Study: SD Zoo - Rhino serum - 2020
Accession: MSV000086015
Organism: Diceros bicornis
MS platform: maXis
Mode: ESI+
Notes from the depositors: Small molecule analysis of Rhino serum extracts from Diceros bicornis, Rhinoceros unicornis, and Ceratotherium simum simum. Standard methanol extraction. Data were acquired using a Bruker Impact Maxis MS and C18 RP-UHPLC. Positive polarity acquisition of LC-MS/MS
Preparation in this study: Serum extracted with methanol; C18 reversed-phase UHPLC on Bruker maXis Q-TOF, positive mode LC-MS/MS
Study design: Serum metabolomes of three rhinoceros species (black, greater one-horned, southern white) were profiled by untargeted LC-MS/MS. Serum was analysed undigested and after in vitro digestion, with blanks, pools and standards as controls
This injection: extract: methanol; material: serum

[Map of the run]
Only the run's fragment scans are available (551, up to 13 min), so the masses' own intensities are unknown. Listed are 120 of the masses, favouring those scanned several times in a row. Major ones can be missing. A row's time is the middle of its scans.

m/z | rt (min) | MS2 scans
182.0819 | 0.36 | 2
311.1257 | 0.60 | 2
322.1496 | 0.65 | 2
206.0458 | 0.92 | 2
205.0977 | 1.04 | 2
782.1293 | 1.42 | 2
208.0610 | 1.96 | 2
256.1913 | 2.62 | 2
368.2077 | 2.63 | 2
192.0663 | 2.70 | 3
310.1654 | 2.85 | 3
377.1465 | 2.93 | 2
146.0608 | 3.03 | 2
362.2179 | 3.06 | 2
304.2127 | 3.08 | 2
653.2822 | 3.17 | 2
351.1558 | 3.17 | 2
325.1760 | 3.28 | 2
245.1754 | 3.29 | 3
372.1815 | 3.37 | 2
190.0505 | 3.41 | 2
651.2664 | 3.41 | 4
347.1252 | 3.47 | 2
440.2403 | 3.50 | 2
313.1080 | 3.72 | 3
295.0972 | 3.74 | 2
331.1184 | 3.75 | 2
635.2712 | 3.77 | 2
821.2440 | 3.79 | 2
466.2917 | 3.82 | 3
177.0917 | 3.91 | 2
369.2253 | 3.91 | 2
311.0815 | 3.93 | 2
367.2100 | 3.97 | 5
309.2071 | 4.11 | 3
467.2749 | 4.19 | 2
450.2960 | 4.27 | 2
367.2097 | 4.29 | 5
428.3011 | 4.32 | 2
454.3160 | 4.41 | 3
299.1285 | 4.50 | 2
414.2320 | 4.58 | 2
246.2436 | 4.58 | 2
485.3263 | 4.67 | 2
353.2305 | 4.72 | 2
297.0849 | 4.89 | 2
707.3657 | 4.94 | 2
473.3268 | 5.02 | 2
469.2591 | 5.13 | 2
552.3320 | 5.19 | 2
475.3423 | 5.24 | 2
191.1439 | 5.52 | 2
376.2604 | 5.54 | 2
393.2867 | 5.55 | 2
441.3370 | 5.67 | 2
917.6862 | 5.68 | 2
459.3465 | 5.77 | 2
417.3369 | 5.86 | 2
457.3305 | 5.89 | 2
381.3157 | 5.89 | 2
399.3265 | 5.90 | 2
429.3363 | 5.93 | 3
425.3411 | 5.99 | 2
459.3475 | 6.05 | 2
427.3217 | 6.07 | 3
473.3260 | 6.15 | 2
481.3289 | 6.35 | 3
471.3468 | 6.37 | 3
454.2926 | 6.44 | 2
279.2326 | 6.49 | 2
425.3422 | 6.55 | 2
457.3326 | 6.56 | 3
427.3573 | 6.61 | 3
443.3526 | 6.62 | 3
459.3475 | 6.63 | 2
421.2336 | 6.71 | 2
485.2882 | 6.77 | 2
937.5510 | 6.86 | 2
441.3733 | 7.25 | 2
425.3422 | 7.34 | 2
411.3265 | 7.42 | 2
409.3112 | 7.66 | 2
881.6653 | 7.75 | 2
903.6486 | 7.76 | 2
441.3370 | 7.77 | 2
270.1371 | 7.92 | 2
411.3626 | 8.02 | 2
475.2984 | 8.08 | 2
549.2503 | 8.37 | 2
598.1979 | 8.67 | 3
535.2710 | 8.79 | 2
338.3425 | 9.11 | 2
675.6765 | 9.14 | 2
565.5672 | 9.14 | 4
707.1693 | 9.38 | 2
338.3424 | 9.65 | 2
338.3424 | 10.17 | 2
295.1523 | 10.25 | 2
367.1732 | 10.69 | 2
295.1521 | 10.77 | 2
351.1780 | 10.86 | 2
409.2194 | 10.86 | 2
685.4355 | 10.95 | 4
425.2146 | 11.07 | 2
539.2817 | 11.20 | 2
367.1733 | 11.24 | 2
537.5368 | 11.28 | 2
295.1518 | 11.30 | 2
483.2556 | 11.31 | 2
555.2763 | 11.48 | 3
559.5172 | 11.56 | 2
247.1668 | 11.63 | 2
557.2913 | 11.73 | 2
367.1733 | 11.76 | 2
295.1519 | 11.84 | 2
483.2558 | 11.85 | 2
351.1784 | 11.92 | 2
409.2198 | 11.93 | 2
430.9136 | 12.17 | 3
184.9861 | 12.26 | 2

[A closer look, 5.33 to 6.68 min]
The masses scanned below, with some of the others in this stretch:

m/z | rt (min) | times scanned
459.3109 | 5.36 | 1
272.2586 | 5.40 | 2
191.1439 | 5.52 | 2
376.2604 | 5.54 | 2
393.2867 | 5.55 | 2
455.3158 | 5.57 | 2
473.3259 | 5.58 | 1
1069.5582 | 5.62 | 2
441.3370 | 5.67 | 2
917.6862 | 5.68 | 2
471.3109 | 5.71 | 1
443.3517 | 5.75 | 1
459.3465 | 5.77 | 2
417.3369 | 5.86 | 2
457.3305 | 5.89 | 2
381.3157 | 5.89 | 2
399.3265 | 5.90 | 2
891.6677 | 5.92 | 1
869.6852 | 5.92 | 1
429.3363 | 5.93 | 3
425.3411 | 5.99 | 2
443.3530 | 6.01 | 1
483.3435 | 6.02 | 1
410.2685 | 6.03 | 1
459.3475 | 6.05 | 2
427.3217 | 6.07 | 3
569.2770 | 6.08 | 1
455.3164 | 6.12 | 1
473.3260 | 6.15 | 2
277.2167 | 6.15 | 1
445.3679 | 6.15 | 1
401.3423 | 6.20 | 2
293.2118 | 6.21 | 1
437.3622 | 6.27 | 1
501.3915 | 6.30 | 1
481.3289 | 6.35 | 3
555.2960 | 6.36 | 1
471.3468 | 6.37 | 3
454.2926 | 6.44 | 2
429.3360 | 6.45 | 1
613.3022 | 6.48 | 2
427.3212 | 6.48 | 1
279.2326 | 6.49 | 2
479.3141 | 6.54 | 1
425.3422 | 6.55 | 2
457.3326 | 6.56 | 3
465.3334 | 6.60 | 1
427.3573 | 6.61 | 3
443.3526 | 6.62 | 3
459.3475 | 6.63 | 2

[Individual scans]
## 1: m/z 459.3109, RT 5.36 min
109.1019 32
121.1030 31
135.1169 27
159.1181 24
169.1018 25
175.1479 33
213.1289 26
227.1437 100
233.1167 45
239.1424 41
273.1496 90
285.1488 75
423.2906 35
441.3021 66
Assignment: The ion is C28H43O5+.
Assigned peaks:
  m/z 441.3021 C28H41O4+ (H2O lost)
  m/z 423.2906 C28H39O3+ (2 H2O lost)
  m/z 273.1496 C17H21O3+
  m/z 227.1437 C16H19O+
  m/z 213.1289 C15H17O+
  m/z 169.1018 C13H13+
  m/z 159.1181 C12H15+
  m/z 135.1169 C10H15+
  m/z 109.1019 C8H13+

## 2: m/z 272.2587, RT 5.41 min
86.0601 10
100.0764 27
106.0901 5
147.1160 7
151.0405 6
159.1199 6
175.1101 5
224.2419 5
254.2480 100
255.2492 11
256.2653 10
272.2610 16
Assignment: The ion is C16H34NO2+. This scan alone may not settle the call.

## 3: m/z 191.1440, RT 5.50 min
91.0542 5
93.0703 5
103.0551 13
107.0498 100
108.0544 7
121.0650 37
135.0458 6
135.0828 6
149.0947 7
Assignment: The ion is C13H19O+.
Assigned peaks:
  m/z 121.0650 C8H9O+ (C5H10 lost)
  m/z 107.0498 C7H7O+ (C6H12 lost)
  m/z 103.0551 C8H7+ (C5H12O lost)
  m/z 93.0703 C7H9+ (C6H10O lost)
  m/z 91.0542 C7H7+

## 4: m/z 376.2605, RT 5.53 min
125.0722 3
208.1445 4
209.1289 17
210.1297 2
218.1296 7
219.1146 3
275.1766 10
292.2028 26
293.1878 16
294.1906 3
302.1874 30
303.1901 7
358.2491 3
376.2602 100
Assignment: The ion is C21H34N3O3+.
Assigned peaks:
  m/z 376.2602 C21H34N3O3+ precursor
  m/z 302.1874 C17H24N3O2+ (C4H10O lost)
  m/z 293.1878 C16H25N2O3+ (C5H9N lost)
  m/z 292.2028 C16H26N3O2+ (C5H8O lost)
  m/z 275.1766 C16H23N2O2+
  m/z 219.1146 C12H15N2O2+
  m/z 218.1296 C12H16N3O+
  m/z 209.1289 C11H17N2O2+
  m/z 125.0722 C6H9N2O+

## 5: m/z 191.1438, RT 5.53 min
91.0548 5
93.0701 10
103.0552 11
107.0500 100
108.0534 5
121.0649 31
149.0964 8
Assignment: The ion is C13H19O+.
Assigned peaks:
  m/z 149.0964 C10H13O+ (C3H6 lost)
  m/z 121.0649 C8H9O+ (C5H10 lost)
  m/z 107.0500 C7H7O+ (C6H12 lost)
  m/z 103.0552 C8H7+ (C5H12O lost)
  m/z 93.0701 C7H9+ (C6H10O lost)
  m/z 91.0548 C7H7+

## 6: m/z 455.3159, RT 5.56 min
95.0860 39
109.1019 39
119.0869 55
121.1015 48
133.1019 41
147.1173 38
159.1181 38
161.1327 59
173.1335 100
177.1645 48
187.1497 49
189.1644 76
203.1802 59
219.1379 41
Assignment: The ion is C29H43O4+.
Assigned peaks:
  m/z 203.1802 C15H23+
  m/z 189.1644 C14H21+
  m/z 187.1497 C14H19+
  m/z 177.1645 C13H21+
  m/z 173.1335 C13H17+
  m/z 161.1327 C12H17+
  m/z 159.1181 C12H15+
  m/z 147.1173 C11H15+
  m/z 133.1019 C10H13+
  m/z 121.1015 C9H13+
  m/z 119.0869 C9H11+
  m/z 109.1019 C8H13+
  m/z 95.0860 C7H11+

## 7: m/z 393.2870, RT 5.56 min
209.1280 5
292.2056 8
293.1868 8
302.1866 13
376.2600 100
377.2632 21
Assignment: [M+NH4]+ of C21H33N3O3; best candidate, uncertain: CC(C)(C)C(=O)Nc1cc(NC(=O)C(C)(C)C)cc(NC(=O)C(C)(C)C)c1.
Candidates for C21H33N3O3 [M+NH4]+, with the chance of each:
  CC(C)(C)C(=O)Nc1cc(NC(=O)C(C)(C)C)cc(NC(=O)C(C)(C)C)c1 (0.67)
  N-[3,5-bis(2-methylbutanoylamino)phenyl]-2-methylbutanamide, CCC(C)C(=O)Nc1cc(NC(=O)C(C)CC)cc(NC(=O)C(C)CC)c1 (0.05)
  something else (0.28)
Assigned peaks:
  m/z 376.2600 C21H34N3O3+ (NH3 lost)
  m/z 293.1868 C16H25N2O3+

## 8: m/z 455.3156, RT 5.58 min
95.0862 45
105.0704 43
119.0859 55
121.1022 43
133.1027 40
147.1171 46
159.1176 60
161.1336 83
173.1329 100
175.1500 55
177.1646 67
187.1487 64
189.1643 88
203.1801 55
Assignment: The ion is C29H43O4+.
Assigned peaks:
  m/z 203.1801 C15H23+
  m/z 189.1643 C14H21+
  m/z 187.1487 C14H19+
  m/z 177.1646 C13H21+
  m/z 175.1500 C13H19+
  m/z 173.1329 C13H17+
  m/z 161.1336 C12H17+
  m/z 159.1176 C12H15+
  m/z 147.1171 C11H15+
  m/z 133.1027 C10H13+
  m/z 121.1022 C9H13+
  m/z 119.0859 C9H11+
  m/z 105.0704 C8H9+
  m/z 95.0862 C7H11+

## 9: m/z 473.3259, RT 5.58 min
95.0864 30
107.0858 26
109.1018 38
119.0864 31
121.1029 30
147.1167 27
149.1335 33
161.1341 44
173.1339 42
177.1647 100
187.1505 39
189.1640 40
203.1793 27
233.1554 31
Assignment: The ion is C29H45O5+.
Assigned peaks:
  m/z 233.1554 C15H21O2+
  m/z 189.1640 C14H21+
  m/z 177.1647 C13H21+
  m/z 173.1339 C13H17+
  m/z 161.1341 C12H17+
  m/z 149.1335 C11H17+
  m/z 121.1029 C9H13+
  m/z 119.0864 C9H11+
  m/z 109.1018 C8H13+
  m/z 107.0858 C8H11+
  m/z 95.0864 C7H11+

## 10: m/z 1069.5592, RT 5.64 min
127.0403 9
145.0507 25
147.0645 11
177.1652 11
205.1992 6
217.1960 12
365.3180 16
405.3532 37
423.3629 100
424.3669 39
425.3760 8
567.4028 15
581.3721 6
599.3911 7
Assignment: [M+H]+ of C54H84O21; a weak lead is Soyasaponin bg, CC1=C(O)C(=O)CC(OC2CC(C)(C)CC3C4=CCC5C6(C)CCC(OC7OC(C(=O)O)C(O)C(O)C7OC7OC(CO)C(O)C(O)C7OC7OC(C)C(O)C(O)C7O)C(C)(CO)C6CCC5(C)C4(C)CCC23C)O1 or something close to it.
Assigned peaks:
  m/z 423.3629 C30H47O+
  m/z 405.3532 C30H45+
  m/z 217.1960 C16H25+
  m/z 177.1652 C13H21+
  m/z 145.0507 C6H9O4+
  m/z 127.0403 C6H7O3+

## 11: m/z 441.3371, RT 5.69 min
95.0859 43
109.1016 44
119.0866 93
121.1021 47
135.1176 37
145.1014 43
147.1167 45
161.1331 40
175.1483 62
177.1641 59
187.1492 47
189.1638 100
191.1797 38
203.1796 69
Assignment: The ion is C29H45O3+.
Assigned peaks:
  m/z 191.1797 C14H23+
  m/z 187.1492 C14H19+
  m/z 177.1641 C13H21+
  m/z 175.1483 C13H19+
  m/z 161.1331 C12H17+
  m/z 145.1014 C11H13+
  m/z 135.1176 C10H15+
  m/z 121.1021 C9H13+
  m/z 119.0866 C9H11+
  m/z 109.1016 C8H13+
  m/z 95.0859 C7H11+

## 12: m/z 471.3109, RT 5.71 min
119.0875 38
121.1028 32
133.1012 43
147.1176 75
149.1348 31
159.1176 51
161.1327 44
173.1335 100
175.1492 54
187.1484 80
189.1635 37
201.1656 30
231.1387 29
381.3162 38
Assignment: Likely formula C29H42O5 ([M+H]+, ion C29H43O5+).
Assigned peaks:
  m/z 381.3162 C27H41O+ (C2H2O4 lost)
  m/z 231.1387 C15H19O2+
  m/z 201.1656 C15H21+
  m/z 187.1484 C14H19+
  m/z 175.1492 C13H19+
  m/z 173.1335 C13H17+
  m/z 161.1327 C12H17+
  m/z 159.1176 C12H15+
  m/z 147.1176 C11H15+
  m/z 133.1012 C10H13+
  m/z 121.1028 C9H13+

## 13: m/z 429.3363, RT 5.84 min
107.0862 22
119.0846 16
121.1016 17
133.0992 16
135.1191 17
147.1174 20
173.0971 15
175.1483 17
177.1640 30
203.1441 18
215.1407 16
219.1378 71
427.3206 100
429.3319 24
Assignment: Best ion formula, uncertain: C28H45O3+.

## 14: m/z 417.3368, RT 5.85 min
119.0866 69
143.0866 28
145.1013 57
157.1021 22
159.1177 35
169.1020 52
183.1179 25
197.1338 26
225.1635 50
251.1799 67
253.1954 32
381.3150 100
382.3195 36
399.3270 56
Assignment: The ion is C27H45O3+.
Assigned peaks:
  m/z 399.3270 C27H43O2+ (H2O lost)
  m/z 197.1338 C15H17+
  m/z 183.1179 C14H15+
  m/z 169.1020 C13H13+
  m/z 159.1177 C12H15+
  m/z 157.1021 C12H13+
  m/z 145.1013 C11H13+
  m/z 143.0866 C11H11+
  m/z 119.0866 C9H11+

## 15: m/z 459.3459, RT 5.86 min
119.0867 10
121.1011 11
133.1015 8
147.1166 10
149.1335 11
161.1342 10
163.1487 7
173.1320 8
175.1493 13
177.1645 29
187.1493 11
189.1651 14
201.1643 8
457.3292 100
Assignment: Best ion formula, uncertain: C29H47O4+.

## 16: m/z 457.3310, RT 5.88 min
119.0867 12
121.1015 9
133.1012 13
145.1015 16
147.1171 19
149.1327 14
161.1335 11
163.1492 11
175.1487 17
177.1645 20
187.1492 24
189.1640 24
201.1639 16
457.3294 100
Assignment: By mass alone: 163.1492 C12H19+, 161.1335 C12H17+, 149.1327 C11H17+, 147.1171 C11H15+, 145.1015 C11H13+, 121.1015 C9H13+, 119.0867 C9H11+. Formula: undetermined. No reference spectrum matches.

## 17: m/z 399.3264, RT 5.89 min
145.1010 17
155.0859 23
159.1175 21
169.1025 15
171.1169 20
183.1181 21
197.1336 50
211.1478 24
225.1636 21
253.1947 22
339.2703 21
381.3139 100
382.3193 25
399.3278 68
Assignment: Best ion formula, uncertain: C27H43O2+.

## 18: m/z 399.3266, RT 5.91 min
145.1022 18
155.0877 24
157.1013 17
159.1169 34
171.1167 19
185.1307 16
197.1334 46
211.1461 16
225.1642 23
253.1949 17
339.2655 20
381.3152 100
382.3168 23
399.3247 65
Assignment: By mass alone: 145.1022 C11H13+. Formula: undetermined. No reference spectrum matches.

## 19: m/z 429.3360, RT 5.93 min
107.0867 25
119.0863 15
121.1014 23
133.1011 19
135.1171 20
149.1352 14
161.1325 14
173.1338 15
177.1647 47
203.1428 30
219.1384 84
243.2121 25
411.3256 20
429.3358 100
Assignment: By mass alone: 173.1338 C13H17+, 135.1171 C10H15+, 121.1014 C9H13+, 119.0863 C9H11+, 107.0867 C8H11+. Formula: undetermined. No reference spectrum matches.

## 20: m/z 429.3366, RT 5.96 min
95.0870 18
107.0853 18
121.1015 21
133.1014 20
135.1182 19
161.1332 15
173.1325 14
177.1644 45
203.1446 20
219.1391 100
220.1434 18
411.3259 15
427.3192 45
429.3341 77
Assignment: By mass alone: 161.1332 C12H17+, 135.1182 C10H15+, 133.1014 C10H13+, 121.1015 C9H13+. Formula: undetermined. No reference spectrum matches.

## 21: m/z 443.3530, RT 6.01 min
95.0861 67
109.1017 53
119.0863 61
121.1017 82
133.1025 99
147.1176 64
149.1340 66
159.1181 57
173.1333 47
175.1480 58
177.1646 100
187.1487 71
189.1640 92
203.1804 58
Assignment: Likely formula C29H46O3 ([M+H]+, ion C29H47O3+).
Assigned peaks:
  m/z 203.1804 C15H23+
  m/z 187.1487 C14H19+
  m/z 177.1646 C13H21+
  m/z 173.1333 C13H17+
  m/z 159.1181 C12H15+
  m/z 149.1340 C11H17+
  m/z 147.1176 C11H15+
  m/z 133.1025 C10H13+
  m/z 121.1017 C9H13+
  m/z 119.0863 C9H11+
  m/z 109.1017 C8H13+
  m/z 95.0861 C7H11+

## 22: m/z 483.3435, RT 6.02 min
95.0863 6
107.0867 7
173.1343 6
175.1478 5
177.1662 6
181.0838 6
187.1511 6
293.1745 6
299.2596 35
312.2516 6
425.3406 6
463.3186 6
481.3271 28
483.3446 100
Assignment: By mass alone: 173.1343 C13H17+, 107.0867 C8H11+, 95.0863 C7H11+. Formula: undetermined. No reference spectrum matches.

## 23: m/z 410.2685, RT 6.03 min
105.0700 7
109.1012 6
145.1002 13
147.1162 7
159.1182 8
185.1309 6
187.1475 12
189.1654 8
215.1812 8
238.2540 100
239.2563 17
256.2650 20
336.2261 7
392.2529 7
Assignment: Probably LPE O-14:1, C19H40NO6P, as [M+H]+.
Assigned peaks:
  m/z 256.2650 C16H34NO+
  m/z 238.2540 C16H32N+
  m/z 215.1812 C16H23+
  m/z 189.1654 C14H21+
  m/z 159.1182 C12H15+
  m/z 109.1012 C8H13+
  m/z 105.0700 C8H9+

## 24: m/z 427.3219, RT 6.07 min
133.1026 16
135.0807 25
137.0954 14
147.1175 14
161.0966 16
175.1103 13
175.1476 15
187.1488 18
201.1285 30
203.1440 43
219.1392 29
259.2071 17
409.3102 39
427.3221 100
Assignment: Likely formula C28H42O3 ([M+H]+, ion C28H43O3+).
Candidates for C28H42O3 [M+H]+, with the chance of each:
  CC(C)C1=C2C3CCC4C(C)(CCC5C(C)C(O)CCC54C)C3CCC2(C=O)CC1=O (0.11)
  something else (0.89)
Assigned peaks:
  m/z 427.3221 C28H43O3+ precursor
  m/z 259.2071 C18H27O+
  m/z 219.1392 C14H19O2+
  m/z 203.1440 C14H19O+
  m/z 201.1285 C14H17O+
  m/z 187.1488 C14H19+
  m/z 161.0966 C11H13O+
  m/z 147.1175 C11H15+
  m/z 135.0807 C9H11O+
  m/z 133.1026 C10H13+

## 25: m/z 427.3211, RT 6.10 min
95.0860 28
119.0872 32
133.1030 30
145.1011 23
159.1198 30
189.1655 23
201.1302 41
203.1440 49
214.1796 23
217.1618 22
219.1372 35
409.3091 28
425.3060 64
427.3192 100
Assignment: By mass alone: 95.0860 C7H11+. Formula: undetermined. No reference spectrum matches.

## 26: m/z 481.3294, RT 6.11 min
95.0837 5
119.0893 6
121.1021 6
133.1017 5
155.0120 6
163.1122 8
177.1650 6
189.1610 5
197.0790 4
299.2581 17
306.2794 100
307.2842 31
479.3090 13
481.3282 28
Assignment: The ion is C29H46NaO4+. Another ion of the same compound would help confirm this.

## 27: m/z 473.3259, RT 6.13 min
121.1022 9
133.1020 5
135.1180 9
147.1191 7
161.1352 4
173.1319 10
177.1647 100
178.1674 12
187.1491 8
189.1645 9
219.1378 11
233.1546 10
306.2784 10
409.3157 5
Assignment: Best ion formula, uncertain: C29H45O5+.
Assigned peaks:
  m/z 233.1546 C15H21O2+
  m/z 189.1645 C14H21+
  m/z 187.1491 C14H19+
  m/z 177.1647 C13H21+
  m/z 135.1180 C10H15+
  m/z 133.1020 C10H13+
  m/z 121.1022 C9H13+

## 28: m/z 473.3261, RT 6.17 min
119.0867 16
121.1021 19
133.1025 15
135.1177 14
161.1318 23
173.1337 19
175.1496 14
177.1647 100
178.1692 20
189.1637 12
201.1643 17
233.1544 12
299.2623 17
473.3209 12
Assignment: Likely formula C29H44O5 ([M+H]+, ion C29H45O5+).
Assigned peaks:
  m/z 233.1544 C15H21O2+
  m/z 201.1643 C15H21+
  m/z 177.1647 C13H21+
  m/z 175.1496 C13H19+
  m/z 173.1337 C13H17+
  m/z 135.1177 C10H15+
  m/z 133.1025 C10H13+
  m/z 121.1021 C9H13+
  m/z 119.0867 C9H11+

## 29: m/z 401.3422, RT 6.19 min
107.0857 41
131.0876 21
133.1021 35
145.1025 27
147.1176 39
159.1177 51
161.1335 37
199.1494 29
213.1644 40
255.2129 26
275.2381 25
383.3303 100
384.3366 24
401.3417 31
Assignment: The ion is C27H45O2+.
Assigned peaks:
  m/z 401.3417 C27H45O2+ precursor
  m/z 275.2381 C19H31O+
  m/z 255.2129 C19H27+
  m/z 213.1644 C16H21+
  m/z 199.1494 C15H19+
  m/z 161.1335 C12H17+
  m/z 159.1177 C12H15+
  m/z 147.1176 C11H15+
  m/z 145.1025 C11H13+
  m/z 133.1021 C10H13+
  m/z 107.0857 C8H11+

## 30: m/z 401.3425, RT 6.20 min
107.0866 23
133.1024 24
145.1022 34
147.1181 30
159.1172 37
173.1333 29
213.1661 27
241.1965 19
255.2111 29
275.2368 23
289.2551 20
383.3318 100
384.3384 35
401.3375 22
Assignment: C27H48O4, seen as [M+H-2H2O]+. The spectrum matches 5beta-Cholestane-3alpha,7alpha,12alpha,26-tetrol, CC(CO)CCCC(C)C1CCC2C3C(O)CC4CC(O)CCC4(C)C3CC(O)C12C (MSI level 2).
Assigned peaks:
  m/z 383.3318 C27H43O+ (H2O lost)
  m/z 289.2551 C20H33O+
  m/z 255.2111 C19H27+
  m/z 241.1965 C18H25+
  m/z 213.1661 C16H21+
  m/z 173.1333 C13H17+
  m/z 159.1172 C12H15+
  m/z 147.1181 C11H15+
  m/z 145.1022 C11H13+
  m/z 133.1024 C10H13+
  m/z 107.0866 C8H11+

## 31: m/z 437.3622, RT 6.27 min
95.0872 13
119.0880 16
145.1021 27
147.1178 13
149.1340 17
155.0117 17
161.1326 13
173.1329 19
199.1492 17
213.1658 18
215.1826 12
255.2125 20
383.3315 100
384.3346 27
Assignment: Comes out with scan 30, and the two masses fit one molecule, C27H48O4, as [M+H-2H2O]+ there and [M+H]+ here. So this ion is probably C27H49O4+.
Candidates for C27H48O4 [M+H]+, with the chance of each:
  Cholestane-3,7,12,25-tetrol, CC(CCCC(C)(C)O)C1CCC2C3C(O)CC4CC(O)CCC4(C)C3CC(O)C12C (0.14)
  5beta-cholestane-3alpha,7alpha,12alpha,26-tetrol, CC(CO)CCCC(C)C1CCC2C3C(O)CC4CC(O)CCC4(C)C3CC(O)C12C (0.13)
  5alpha-Cholestane-3alpha,7alpha,16alpha,26-tetrol, CC(CO)CCCC(C)C1C(O)CC2C3C(O)CC4CC(O)CCC4(C)C3CCC21C (0.05)
  something else (0.68)
Assigned peaks:
  m/z 383.3315 C27H43O+ (3 H2O lost)
  m/z 213.1658 C16H21+
  m/z 199.1492 C15H19+
  m/z 173.1329 C13H17+
  m/z 161.1326 C12H17+
  m/z 149.1340 C11H17+
  m/z 147.1178 C11H15+
  m/z 145.1021 C11H13+

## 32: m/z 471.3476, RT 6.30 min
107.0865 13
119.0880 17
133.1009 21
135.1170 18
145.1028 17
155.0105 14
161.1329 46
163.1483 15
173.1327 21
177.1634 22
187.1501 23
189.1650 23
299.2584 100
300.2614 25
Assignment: The ion is C30H47O4+. This scan alone may not settle the call.

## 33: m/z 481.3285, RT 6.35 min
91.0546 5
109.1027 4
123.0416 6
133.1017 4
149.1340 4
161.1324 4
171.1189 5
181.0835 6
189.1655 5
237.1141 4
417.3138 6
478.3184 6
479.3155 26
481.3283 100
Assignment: Precursor loses CH2O2 + H2O to 417.3138. By mass alone: 149.1340 C11H17+, 133.1017 C10H13+, 91.0546 C7H7+. Candidate ion formulas, none certain: C26H45N2O6+ 0.26. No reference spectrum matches.

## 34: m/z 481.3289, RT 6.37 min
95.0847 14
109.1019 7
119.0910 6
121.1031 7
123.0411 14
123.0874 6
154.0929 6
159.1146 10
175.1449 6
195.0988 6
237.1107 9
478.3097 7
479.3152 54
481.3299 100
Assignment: By mass alone: 109.1019 C8H13+. Formula: undetermined. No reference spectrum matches.

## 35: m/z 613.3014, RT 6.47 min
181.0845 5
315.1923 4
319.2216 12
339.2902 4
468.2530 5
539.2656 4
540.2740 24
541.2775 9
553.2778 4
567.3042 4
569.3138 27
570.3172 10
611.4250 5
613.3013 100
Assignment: Precursor loses CO2 to 569.3138. Formula: undetermined. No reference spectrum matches.

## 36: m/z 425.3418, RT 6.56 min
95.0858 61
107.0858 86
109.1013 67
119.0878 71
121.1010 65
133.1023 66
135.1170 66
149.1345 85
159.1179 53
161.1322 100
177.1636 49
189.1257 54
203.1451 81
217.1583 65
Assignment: The ion is C29H45O2+. This scan alone may not settle the call.

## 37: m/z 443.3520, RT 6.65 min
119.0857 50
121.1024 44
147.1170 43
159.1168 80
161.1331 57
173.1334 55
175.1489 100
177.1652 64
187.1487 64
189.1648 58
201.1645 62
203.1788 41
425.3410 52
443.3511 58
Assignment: By mass alone: 173.1334 C13H17+, 161.1331 C12H17+, 147.1170 C11H15+, 121.1024 C9H13+, 119.0857 C9H11+. Formula: undetermined. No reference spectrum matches.

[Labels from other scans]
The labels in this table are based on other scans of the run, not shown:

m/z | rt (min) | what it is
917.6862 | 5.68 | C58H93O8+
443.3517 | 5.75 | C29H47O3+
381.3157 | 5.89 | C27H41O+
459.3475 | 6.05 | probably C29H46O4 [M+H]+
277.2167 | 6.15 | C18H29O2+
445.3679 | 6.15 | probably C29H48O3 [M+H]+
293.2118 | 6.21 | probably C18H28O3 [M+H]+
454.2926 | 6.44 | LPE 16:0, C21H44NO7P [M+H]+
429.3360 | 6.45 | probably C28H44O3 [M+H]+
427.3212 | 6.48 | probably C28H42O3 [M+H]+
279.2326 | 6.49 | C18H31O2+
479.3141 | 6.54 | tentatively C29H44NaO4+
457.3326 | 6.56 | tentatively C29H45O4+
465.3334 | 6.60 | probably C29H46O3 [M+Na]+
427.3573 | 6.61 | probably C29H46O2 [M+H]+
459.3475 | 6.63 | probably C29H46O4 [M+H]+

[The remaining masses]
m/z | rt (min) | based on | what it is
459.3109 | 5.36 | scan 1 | C28H43O5+
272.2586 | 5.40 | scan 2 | probably C16H34NO2+
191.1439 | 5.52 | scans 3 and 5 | C13H19O+
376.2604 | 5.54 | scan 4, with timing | probably [M+H]+ of the molecule that gives 393.2867 (C21H33N3O3), usually a lab contaminant
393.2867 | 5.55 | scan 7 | tentatively CC(C)(C)C(=O)Nc1cc(NC(=O)C(C)(C)C)cc(NC(=O)C(C)(C)C)c1, C21H33N3O3 [M+NH4]+, usually a lab contaminant
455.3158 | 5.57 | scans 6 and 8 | C29H43O4+
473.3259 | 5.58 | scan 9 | C29H45O5+
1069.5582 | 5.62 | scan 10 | tentatively Soyasaponin bg or an isomer, C54H84O21 [M+H]+
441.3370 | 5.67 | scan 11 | C29H45O3+
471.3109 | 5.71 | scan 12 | probably C29H42O5 [M+H]+
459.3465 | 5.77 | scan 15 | tentatively C29H47O4+
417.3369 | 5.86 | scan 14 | C27H45O3+
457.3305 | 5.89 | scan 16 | no label
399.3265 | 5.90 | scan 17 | tentatively C27H43O2+
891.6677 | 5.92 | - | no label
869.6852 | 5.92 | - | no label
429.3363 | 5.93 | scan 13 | tentatively C28H45O3+
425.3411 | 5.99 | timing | probably [M+H-H2O]+ of the molecule that gives 443.3530 (C29H46O3)
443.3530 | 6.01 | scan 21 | probably C29H46O3 [M+H]+
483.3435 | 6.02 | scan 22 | no label
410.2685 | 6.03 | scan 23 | likely LPE O-14:1, C19H40NO6P [M+H]+
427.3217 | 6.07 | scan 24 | probably C28H42O3 [M+H]+
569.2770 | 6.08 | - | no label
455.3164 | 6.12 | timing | probably [M+H-H2O]+ of the molecule that gives 473.3260 (C29H44O5)
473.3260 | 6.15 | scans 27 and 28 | probably C29H44O5 [M+H]+
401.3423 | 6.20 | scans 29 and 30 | putatively 5beta-Cholestane-3alpha,7alpha,12alpha,26-tetrol, C27H48O4 [M+H-2H2O]+
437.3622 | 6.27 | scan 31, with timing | probably [M+H]+ of the molecule that gives 401.3423 (C27H48O4)
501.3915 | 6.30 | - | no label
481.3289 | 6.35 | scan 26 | probably C29H46NaO4+
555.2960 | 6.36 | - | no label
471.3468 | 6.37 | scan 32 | probably C30H47O4+
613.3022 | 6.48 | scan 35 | no label
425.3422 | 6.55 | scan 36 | probably C29H45O2+
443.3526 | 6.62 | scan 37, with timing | probably [M+H]+ of the molecule that gives 465.3334 (C29H46O3)

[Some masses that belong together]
- At 5.55 min, 2 masses probably come from one molecule, tentatively CC(C)(C)C(=O)Nc1cc(NC(=O)C(C)(C)C)cc(NC(=O)C(C)(C)C)c1 (C21H33N3O3), usually a lab contaminant: 393.2867 [M+NH4]+ and 376.2604 [M+H]+.
- At 6.01 min, 2 masses probably come from one molecule, C29H46O3: 443.3530 [M+H]+ and 425.3411 [M+H-H2O]+.
- At 6.15 min, 2 masses probably come from one molecule, C29H44O5: 473.3260 [M+H]+ and 455.3164 [M+H-H2O]+.
- At 6.20 min, 2 masses probably come from one molecule, putatively 5beta-Cholestane-3alpha,7alpha,12alpha,26-tetrol (C27H48O4): 401.3423 [M+H-2H2O]+ and 437.3622 [M+H]+.
- At 6.60 min, 2 masses probably come from one molecule, C29H46O3: 465.3334 [M+Na]+ and 443.3526 [M+H]+.